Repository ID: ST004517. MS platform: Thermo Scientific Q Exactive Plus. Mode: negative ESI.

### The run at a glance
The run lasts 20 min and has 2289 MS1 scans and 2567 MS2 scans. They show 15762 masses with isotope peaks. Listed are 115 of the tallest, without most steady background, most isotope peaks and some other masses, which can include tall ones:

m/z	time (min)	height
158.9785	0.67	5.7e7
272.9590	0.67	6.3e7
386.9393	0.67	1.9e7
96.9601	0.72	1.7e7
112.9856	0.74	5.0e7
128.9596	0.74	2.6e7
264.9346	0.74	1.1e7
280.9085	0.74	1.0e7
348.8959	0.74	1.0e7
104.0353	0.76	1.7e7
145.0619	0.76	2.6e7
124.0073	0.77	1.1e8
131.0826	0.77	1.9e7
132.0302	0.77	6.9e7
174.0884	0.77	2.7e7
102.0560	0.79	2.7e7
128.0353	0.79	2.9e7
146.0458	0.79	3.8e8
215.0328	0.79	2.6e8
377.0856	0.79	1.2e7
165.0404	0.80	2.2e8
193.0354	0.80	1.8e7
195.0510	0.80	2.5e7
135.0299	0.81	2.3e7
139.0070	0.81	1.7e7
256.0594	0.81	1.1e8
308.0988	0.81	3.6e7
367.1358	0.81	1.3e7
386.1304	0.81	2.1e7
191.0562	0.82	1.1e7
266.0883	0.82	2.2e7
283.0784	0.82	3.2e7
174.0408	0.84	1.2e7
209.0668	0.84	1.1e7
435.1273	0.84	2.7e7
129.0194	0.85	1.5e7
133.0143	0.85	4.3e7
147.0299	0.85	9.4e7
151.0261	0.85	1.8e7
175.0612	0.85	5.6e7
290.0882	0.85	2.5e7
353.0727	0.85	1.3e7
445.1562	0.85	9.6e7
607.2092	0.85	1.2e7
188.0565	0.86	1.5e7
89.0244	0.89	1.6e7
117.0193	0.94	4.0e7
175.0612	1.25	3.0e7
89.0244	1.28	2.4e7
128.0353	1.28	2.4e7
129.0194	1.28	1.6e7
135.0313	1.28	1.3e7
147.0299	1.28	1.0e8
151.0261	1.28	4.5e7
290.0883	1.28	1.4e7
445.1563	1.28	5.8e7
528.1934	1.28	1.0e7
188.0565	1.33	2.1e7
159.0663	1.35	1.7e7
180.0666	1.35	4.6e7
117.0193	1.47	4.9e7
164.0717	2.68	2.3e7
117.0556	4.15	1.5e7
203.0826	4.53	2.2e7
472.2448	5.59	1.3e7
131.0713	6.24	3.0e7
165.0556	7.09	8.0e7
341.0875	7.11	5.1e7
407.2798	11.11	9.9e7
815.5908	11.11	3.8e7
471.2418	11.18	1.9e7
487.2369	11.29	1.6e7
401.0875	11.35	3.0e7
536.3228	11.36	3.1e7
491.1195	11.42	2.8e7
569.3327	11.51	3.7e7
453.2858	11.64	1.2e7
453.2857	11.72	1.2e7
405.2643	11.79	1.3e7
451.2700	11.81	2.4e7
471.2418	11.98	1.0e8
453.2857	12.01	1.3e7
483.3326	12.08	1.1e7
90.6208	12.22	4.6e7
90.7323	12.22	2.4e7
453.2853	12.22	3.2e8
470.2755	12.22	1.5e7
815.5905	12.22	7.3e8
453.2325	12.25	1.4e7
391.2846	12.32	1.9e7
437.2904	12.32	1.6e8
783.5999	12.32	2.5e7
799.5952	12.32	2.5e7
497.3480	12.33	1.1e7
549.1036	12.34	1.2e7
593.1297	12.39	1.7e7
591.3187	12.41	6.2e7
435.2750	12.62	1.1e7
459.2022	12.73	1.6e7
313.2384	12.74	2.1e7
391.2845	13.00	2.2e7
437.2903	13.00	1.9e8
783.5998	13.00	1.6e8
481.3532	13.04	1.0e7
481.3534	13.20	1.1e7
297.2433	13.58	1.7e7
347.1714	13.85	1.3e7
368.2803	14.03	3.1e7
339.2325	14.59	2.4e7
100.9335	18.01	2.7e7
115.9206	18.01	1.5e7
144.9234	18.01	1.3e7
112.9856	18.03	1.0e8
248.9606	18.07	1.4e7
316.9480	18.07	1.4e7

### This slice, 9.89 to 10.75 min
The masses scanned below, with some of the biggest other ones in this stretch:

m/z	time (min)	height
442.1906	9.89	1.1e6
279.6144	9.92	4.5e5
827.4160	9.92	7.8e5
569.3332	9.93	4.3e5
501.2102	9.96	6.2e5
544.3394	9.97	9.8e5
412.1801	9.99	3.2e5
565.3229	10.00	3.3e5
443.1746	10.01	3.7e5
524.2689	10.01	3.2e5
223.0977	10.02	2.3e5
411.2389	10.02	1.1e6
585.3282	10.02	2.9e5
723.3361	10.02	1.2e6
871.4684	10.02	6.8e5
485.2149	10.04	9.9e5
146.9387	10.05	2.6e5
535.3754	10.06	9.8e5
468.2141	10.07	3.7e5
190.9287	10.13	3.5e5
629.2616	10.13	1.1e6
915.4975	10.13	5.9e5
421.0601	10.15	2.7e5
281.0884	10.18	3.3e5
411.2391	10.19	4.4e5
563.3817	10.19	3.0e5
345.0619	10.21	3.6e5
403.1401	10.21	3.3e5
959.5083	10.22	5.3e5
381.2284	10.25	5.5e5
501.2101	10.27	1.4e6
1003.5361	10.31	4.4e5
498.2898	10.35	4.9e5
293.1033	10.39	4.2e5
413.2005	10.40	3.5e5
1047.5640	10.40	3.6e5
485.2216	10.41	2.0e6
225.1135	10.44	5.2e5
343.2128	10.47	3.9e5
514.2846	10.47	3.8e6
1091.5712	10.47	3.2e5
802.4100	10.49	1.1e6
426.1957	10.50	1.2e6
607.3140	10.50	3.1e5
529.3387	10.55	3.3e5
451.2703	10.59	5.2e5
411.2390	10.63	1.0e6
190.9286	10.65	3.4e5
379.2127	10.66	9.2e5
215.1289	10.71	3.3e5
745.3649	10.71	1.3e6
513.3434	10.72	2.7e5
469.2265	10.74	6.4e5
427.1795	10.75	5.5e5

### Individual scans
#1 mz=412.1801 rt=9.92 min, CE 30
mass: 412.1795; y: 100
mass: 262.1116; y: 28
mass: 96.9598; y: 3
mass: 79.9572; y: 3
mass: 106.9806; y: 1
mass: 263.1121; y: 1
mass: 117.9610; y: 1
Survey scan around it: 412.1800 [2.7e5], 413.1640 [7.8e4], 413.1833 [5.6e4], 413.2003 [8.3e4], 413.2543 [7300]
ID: Tentative composition C20H30NO6S-. (p = 0.52).
Chance of each structure for C20H31NO6S [M-H]-: Cc1c(O)cc2c(c1C)OC(C)(CCCC(C)C(=O)NCCS(=O)(=O)O)CC2 (in silico) (0.15); not listed (0.85)
Assigned peaks: 96.9598: HO4S-; 106.9806: C2H3O3S-; 262.1116: C11H20NO4S-; 412.1795: C20H30NO6S- (precursor)

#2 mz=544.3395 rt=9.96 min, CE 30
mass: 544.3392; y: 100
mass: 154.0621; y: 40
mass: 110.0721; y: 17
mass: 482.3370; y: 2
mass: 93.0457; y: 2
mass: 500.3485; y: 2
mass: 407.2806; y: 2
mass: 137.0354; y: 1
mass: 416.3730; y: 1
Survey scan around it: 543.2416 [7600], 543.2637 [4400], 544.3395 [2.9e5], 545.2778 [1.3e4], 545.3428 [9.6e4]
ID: C30H47N3O6, seen as [M-H]-. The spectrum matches His-CA, CC12C(O)CC3C(C(O)CC4CC(O)CCC43C)C1CCC2C(C)CCC(=O)NC(Cc1c[nH]cn1)C(=O)O (MSI level 2). Could also be His-bMCA (CC(CCC(=O)NC(Cc1c[nH]cn1)C(=O)O)C1CCC2C3C(O)C(O)C4CC(O)CCC4(C)C3CCC12C).
Assigned peaks: 93.0457: C5H5N2-; 110.0721: C5H8N3-; 137.0354: C6H5N2O2-; 154.0621: C6H8N3O2-; 407.2806: C24H39O5-; 482.3370: C29H44N3O3- loss of CH2O3; 500.3485: C29H46N3O4- loss of CO2; 544.3392: C30H46N3O6- (precursor)

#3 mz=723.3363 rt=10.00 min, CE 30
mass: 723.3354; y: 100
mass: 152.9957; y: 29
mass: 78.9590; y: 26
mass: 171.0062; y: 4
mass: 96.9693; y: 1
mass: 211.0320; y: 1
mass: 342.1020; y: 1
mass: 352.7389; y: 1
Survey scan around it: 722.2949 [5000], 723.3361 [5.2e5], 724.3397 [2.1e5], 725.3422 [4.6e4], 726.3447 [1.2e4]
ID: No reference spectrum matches. Ranked ion formulas (unconfirmed): C33H56O15P- 0.83. Top candidate: [M-H]- of C33H57O15P. If C33H56O15P-: peaks explained: 171.0062 C3H8O6P-, 152.9957 C3H6O5P-, 78.9590 O3P-.

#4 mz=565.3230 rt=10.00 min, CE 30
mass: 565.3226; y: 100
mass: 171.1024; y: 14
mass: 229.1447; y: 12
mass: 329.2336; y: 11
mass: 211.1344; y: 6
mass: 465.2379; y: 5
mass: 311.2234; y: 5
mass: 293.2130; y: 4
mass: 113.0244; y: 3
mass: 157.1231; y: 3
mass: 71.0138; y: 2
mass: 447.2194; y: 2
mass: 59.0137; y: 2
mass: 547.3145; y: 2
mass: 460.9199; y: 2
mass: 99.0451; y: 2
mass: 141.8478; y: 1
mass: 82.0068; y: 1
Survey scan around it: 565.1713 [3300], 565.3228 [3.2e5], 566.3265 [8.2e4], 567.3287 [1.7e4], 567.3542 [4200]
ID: Likely formula C27H50O12 ([M-H]-, ion C27H49O12-). (p = 0.96).
Assigned peaks: 59.0137: C2H3O2-; 71.0138: C3H3O2-; 99.0451: C5H7O2-; 113.0244: C5H5O3-; 157.1231: C9H17O2-; 171.1024: C9H15O3-; 211.1344: C12H19O3-; 229.1447: C12H21O4-; 311.2234: C18H31O4-; 329.2336: C18H33O5-; 565.3226: C27H49O12- (precursor)

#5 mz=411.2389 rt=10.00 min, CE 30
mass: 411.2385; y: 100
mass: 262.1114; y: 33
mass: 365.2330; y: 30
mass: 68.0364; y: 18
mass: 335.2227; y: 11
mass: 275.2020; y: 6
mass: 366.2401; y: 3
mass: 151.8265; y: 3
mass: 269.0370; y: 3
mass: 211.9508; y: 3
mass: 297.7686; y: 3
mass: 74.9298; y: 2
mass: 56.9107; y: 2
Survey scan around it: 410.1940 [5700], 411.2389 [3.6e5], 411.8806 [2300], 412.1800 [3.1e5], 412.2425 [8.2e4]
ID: The ion is C22H35O7-. A better scan would help confirm this.

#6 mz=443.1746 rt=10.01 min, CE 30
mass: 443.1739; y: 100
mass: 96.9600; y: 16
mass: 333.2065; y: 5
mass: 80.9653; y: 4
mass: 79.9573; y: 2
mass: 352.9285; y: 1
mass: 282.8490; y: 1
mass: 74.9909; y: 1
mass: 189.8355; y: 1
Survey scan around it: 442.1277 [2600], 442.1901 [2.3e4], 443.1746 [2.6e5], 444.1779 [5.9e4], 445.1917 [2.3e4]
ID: Likely formula C21H32O8S ([M-H]-, ion C21H31O8S-). (p = 0.94). Class: Steroids and steroid derivatives.
Chance of each structure for C21H32O8S [M-H]-: CC12CCC(O)CC1CCC1C2C(=O)CC2(C)C1CCC2(O)C(=O)COS(=O)(=O)O (in silico) (0.12); not listed (0.88)
Assigned peaks: 74.9909: C2H3OS-; 80.9653: HO3S-; 96.9600: HO4S-; 333.2065: C20H29O4-; 443.1739: C21H31O8S- (precursor)

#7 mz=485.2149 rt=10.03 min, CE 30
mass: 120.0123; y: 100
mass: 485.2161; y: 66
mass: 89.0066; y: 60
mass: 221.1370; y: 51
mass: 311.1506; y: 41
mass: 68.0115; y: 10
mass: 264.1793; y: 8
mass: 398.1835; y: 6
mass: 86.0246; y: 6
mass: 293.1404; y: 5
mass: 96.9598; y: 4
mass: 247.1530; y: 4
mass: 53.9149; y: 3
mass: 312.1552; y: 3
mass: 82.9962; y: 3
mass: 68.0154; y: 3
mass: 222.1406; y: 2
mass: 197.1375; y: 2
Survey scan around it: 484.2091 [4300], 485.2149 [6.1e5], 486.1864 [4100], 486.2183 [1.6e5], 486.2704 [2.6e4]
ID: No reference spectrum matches. Ranked ion formulas (unconfirmed): C23H37N2O5S2- 0.26.

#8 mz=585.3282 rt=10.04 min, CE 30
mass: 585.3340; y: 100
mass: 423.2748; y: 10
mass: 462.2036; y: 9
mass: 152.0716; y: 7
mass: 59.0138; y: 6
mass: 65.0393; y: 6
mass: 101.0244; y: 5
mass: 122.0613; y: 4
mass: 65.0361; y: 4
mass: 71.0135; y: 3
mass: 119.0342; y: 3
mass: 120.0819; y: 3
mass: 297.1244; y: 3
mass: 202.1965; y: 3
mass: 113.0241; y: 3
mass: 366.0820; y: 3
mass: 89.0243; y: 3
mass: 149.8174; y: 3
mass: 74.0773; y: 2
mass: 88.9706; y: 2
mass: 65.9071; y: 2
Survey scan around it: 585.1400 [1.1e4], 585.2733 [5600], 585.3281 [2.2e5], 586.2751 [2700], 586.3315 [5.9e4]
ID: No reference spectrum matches. No formula scored well. Losses from the precursor: C6H10O5 to 423.2748.

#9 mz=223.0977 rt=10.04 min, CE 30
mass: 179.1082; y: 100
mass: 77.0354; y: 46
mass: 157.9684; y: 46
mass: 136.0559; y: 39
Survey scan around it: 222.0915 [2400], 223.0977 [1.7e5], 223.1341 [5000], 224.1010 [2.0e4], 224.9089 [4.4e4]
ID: Likely formula C12H16O4 ([M-H]-, ion C12H15O4-). Some main peaks are unassigned, so the spectrum may be mixed.

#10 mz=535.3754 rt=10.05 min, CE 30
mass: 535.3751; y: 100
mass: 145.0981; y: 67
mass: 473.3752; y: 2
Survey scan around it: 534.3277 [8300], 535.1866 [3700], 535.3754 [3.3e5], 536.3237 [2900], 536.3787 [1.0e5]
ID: Tentatively Lys-CA, CC(CCC(=O)NC(CCCCN)C(=O)O)C1CCC2C3C(O)CC4CC(O)CCC4(C)C3CC(O)C12C or a related isomer (C30H52N2O6, [M-H]-). (p = 0.54). Class: Steroids and steroid derivatives.
Chance of each structure for C30H52N2O6 [M-H]-: Lys-CA, CC(CCC(=O)NC(CCCCN)C(=O)O)C1CCC2C3C(O)CC4CC(O)CCC4(C)C3CC(O)C12C (0.13); CC(CCC(=O)NCCCCC(N)C(=O)O)C1CCC2C3C(O)CC4CC(O)CCC4(C)C3CC(O)C12C (in silico) (0.03); not listed (0.84)
Assigned peaks: 145.0981: C6H13N2O2-; 535.3751: C30H51N2O6- (precursor)

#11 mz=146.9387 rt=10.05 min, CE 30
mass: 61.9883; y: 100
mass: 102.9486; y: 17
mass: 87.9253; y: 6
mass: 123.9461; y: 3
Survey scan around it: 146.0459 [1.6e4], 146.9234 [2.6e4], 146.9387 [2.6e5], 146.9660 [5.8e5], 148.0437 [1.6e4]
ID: Likely inorganic or metal-containing ion. A better scan would help confirm this. (p = 0.78) The spectrum may be mixed.

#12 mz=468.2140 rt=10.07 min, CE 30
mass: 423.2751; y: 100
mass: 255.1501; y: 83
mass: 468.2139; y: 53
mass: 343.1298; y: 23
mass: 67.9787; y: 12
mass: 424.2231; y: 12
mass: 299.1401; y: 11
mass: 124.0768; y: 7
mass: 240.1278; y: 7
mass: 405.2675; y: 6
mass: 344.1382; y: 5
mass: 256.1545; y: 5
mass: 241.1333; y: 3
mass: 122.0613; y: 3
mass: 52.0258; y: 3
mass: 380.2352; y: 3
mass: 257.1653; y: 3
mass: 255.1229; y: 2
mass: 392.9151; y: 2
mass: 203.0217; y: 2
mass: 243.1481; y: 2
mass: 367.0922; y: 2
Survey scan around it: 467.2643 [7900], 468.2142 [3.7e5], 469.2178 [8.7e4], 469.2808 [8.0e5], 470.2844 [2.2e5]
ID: Likely formula C25H31N3O6 ([M-H]-, ion C25H30N3O6-). (p = 0.95).
Assigned peaks: 124.0768: C7H10NO-; 255.1501: C16H19N2O-; 299.1401: C17H19N2O3-; 343.1298: C18H19N2O5-; 424.2231: C24H30N3O4- loss of CO2; 468.2139: C25H30N3O6- (precursor)

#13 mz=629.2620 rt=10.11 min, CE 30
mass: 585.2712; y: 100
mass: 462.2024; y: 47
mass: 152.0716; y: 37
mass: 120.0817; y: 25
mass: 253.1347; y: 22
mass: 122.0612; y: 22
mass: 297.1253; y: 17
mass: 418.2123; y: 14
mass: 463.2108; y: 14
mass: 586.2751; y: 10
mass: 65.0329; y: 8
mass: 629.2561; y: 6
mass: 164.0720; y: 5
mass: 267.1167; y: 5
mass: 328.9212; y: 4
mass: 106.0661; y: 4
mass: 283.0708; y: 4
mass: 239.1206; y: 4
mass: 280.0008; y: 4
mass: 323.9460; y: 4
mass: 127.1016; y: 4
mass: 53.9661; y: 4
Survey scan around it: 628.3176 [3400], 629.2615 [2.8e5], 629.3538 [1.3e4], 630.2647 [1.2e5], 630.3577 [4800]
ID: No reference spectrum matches. No formula scored well. Losses from the precursor: CO2 to 585.2712.

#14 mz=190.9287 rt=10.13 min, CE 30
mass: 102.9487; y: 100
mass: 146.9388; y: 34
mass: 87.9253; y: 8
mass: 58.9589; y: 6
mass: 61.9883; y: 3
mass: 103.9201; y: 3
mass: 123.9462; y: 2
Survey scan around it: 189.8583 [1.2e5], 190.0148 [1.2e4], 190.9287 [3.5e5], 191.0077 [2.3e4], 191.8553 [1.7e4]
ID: Likely inorganic or metal-containing ion. (p = 0.80)

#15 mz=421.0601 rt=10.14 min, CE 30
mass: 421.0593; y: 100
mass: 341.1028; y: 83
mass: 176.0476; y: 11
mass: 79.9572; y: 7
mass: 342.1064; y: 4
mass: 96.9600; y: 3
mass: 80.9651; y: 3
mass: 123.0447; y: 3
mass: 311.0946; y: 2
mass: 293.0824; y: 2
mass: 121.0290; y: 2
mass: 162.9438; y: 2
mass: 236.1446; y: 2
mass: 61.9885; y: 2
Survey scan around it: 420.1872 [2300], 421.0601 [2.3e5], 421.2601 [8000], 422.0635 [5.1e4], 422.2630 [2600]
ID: Likely formula C19H18O9S ([M-H]-, ion C19H17O9S-). (p = 0.99).
Assigned peaks: 96.9600: HO4S-; 176.0476: C10H8O3-•; 341.1028: C19H17O6- loss of SO3; 421.0593: C19H17O9S- (precursor)

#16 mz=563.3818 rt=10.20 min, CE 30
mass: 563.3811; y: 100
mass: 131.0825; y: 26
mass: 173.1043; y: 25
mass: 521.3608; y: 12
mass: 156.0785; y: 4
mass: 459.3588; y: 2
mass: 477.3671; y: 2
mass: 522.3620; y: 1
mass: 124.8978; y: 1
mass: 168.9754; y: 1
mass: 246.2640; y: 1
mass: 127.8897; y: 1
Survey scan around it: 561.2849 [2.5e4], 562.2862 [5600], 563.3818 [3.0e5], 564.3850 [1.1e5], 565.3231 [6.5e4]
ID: Level 2: Arg-CA | C30H52N4O6 | [M-H]- | CC(CCC(=O)NC(CCCN=C(N)N)C(=O)O)C1CCC2C3C(O)CC4CC(O)CCC4(C)C3CC(O)C12C The isomer Arg-gMCA (CC(CCC(=O)NC(CCCN=C(N)N)C(=O)O)C1CCC2C3C(O)C(O)C4CC(O)CCC4(C)C3CCC12C) fits about as well.
Assigned peaks: 131.0825: C5H11N2O2-; 156.0785: C6H10N3O2-; 173.1043: C6H13N4O2-; 459.3588: C28H47N2O3-; 521.3608: C29H49N2O6- loss of CH2N2; 563.3811: C30H51N4O6- (precursor)

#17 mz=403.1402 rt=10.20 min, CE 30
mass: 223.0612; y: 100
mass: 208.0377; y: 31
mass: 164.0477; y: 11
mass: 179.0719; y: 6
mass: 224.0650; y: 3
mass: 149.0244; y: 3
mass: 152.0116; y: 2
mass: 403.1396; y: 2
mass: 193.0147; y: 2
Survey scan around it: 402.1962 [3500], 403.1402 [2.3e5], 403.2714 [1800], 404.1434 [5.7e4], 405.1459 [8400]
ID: Tentative composition C21H23O8-. (p = 0.67).
Assigned peaks: 164.0477: C9H8O3-•; 179.0719: C10H11O3-; 208.0377: C10H8O5-•; 223.0612: C11H11O5-; 403.1396: C21H23O8- (precursor)

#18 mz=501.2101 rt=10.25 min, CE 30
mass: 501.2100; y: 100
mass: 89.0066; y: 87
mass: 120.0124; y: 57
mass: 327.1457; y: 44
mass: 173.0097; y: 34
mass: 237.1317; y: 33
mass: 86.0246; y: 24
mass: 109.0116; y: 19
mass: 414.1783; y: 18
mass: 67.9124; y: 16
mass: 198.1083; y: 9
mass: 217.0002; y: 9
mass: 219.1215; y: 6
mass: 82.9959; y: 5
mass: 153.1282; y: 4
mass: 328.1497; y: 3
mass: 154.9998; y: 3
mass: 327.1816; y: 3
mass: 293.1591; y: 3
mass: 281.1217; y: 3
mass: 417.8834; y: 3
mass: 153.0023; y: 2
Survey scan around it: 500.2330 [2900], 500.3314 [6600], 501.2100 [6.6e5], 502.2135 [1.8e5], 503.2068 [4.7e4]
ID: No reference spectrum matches. Ranked ion formulas (unconfirmed): C23H37N2O6S2- 0.31.

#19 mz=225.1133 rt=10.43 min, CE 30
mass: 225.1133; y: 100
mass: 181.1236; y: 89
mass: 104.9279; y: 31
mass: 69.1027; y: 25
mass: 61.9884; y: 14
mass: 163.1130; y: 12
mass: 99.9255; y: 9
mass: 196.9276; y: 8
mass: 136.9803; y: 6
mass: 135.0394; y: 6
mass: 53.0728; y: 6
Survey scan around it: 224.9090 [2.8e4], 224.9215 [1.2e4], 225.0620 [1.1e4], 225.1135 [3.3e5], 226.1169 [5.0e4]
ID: The ion is C12H17O4-. A better scan would help confirm this. (p = 0.98).
Assigned peaks: 163.1130: C11H15O- loss of CH2O3; 181.1236: C11H17O2- loss of CO2; 225.1133: C12H17O4- (precursor)

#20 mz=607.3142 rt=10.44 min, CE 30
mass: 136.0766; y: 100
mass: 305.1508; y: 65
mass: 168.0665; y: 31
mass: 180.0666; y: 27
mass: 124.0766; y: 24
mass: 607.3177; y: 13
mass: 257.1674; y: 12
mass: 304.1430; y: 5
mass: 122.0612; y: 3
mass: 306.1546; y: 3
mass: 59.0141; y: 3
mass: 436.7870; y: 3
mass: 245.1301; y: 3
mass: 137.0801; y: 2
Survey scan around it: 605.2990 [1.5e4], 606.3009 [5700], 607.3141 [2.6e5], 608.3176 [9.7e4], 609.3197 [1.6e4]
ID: Likely formula C33H44N4O7 ([M-H]-, ion C33H43N4O7-). (p = 0.86).
Assigned peaks: 124.0766: C7H10NO-; 136.0766: C8H10NO-; 168.0665: C8H10NO3-; 180.0666: C9H10NO3-; 305.1508: C16H21N2O4-; 607.3177: C33H43N4O7- (precursor)

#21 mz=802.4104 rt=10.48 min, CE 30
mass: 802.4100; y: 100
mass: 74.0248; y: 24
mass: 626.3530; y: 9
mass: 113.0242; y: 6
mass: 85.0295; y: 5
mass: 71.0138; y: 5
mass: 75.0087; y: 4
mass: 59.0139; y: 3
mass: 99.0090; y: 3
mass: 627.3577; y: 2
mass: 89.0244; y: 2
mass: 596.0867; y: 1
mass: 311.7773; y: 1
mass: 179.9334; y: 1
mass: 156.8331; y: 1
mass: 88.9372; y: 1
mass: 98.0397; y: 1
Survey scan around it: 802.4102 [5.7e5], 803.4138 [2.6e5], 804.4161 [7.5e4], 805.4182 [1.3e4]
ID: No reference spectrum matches. No formula scored well.

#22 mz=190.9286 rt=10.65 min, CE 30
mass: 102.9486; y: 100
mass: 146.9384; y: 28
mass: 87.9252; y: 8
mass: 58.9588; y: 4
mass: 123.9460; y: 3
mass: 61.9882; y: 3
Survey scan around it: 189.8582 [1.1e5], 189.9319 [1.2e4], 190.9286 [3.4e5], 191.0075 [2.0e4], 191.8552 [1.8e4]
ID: Likely inorganic or metal-containing ion. (p = 0.80)

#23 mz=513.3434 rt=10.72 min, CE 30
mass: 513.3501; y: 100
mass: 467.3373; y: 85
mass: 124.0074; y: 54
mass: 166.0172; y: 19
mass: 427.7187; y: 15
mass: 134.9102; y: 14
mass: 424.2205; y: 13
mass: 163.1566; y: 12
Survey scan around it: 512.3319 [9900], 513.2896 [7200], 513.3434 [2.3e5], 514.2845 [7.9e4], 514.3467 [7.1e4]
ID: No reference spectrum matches. No formula scored well. Losses from the precursor: CH2O2 to 467.3373.

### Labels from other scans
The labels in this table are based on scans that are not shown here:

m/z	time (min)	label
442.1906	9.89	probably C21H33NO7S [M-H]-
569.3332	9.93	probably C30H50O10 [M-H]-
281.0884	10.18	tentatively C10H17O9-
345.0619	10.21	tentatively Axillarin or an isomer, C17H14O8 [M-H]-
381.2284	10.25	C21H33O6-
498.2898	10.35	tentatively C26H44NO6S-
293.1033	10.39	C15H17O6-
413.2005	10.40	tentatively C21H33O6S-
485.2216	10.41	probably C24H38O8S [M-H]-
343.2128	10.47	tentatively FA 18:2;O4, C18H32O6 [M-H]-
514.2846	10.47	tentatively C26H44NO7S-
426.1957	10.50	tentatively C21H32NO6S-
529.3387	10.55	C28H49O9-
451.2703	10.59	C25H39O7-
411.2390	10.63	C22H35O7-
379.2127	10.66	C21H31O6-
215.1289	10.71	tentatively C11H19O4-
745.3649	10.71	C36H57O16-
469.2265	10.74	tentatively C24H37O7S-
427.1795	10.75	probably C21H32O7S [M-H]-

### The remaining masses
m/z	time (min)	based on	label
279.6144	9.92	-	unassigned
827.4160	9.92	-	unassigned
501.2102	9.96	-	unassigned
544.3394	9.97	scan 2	putatively His-CA or an isomer, C30H47N3O6 [M-H]-
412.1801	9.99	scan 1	tentatively C20H30NO6S-
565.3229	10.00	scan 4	probably C27H50O12 [M-H]-
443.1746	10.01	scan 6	probably C21H32O8S [M-H]-
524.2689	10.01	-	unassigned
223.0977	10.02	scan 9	probably C12H16O4 [M-H]- (the spectrum may be mixed)
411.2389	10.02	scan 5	probably C22H35O7-
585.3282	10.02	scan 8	unassigned
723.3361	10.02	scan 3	unassigned
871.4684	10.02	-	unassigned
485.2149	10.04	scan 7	unassigned
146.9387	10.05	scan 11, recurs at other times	probably an inorganic or metal-containing ion (perhaps background, or a peak's tail)
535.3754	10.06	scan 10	tentatively Lys-CA or an isomer, C30H52N2O6 [M-H]-
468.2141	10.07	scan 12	probably C25H31N3O6 [M-H]-
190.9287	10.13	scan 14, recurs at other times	probably an inorganic or metal-containing ion (perhaps background, or a peak's tail)
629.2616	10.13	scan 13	unassigned
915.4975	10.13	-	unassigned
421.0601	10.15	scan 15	probably C19H18O9S [M-H]-
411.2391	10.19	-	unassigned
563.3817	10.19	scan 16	putatively Arg-CA or an isomer, C30H52N4O6 [M-H]-
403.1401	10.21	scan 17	tentatively C21H23O8-
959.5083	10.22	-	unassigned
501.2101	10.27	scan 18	unassigned
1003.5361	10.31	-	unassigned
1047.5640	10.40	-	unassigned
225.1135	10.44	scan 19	probably C12H17O4-
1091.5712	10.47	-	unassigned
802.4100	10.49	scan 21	unassigned
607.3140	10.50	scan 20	probably C33H44N4O7 [M-H]-
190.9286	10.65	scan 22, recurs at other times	probably an inorganic or metal-containing ion (perhaps background, or a peak's tail)
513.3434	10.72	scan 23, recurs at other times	unassigned (perhaps background, or a peak's tail)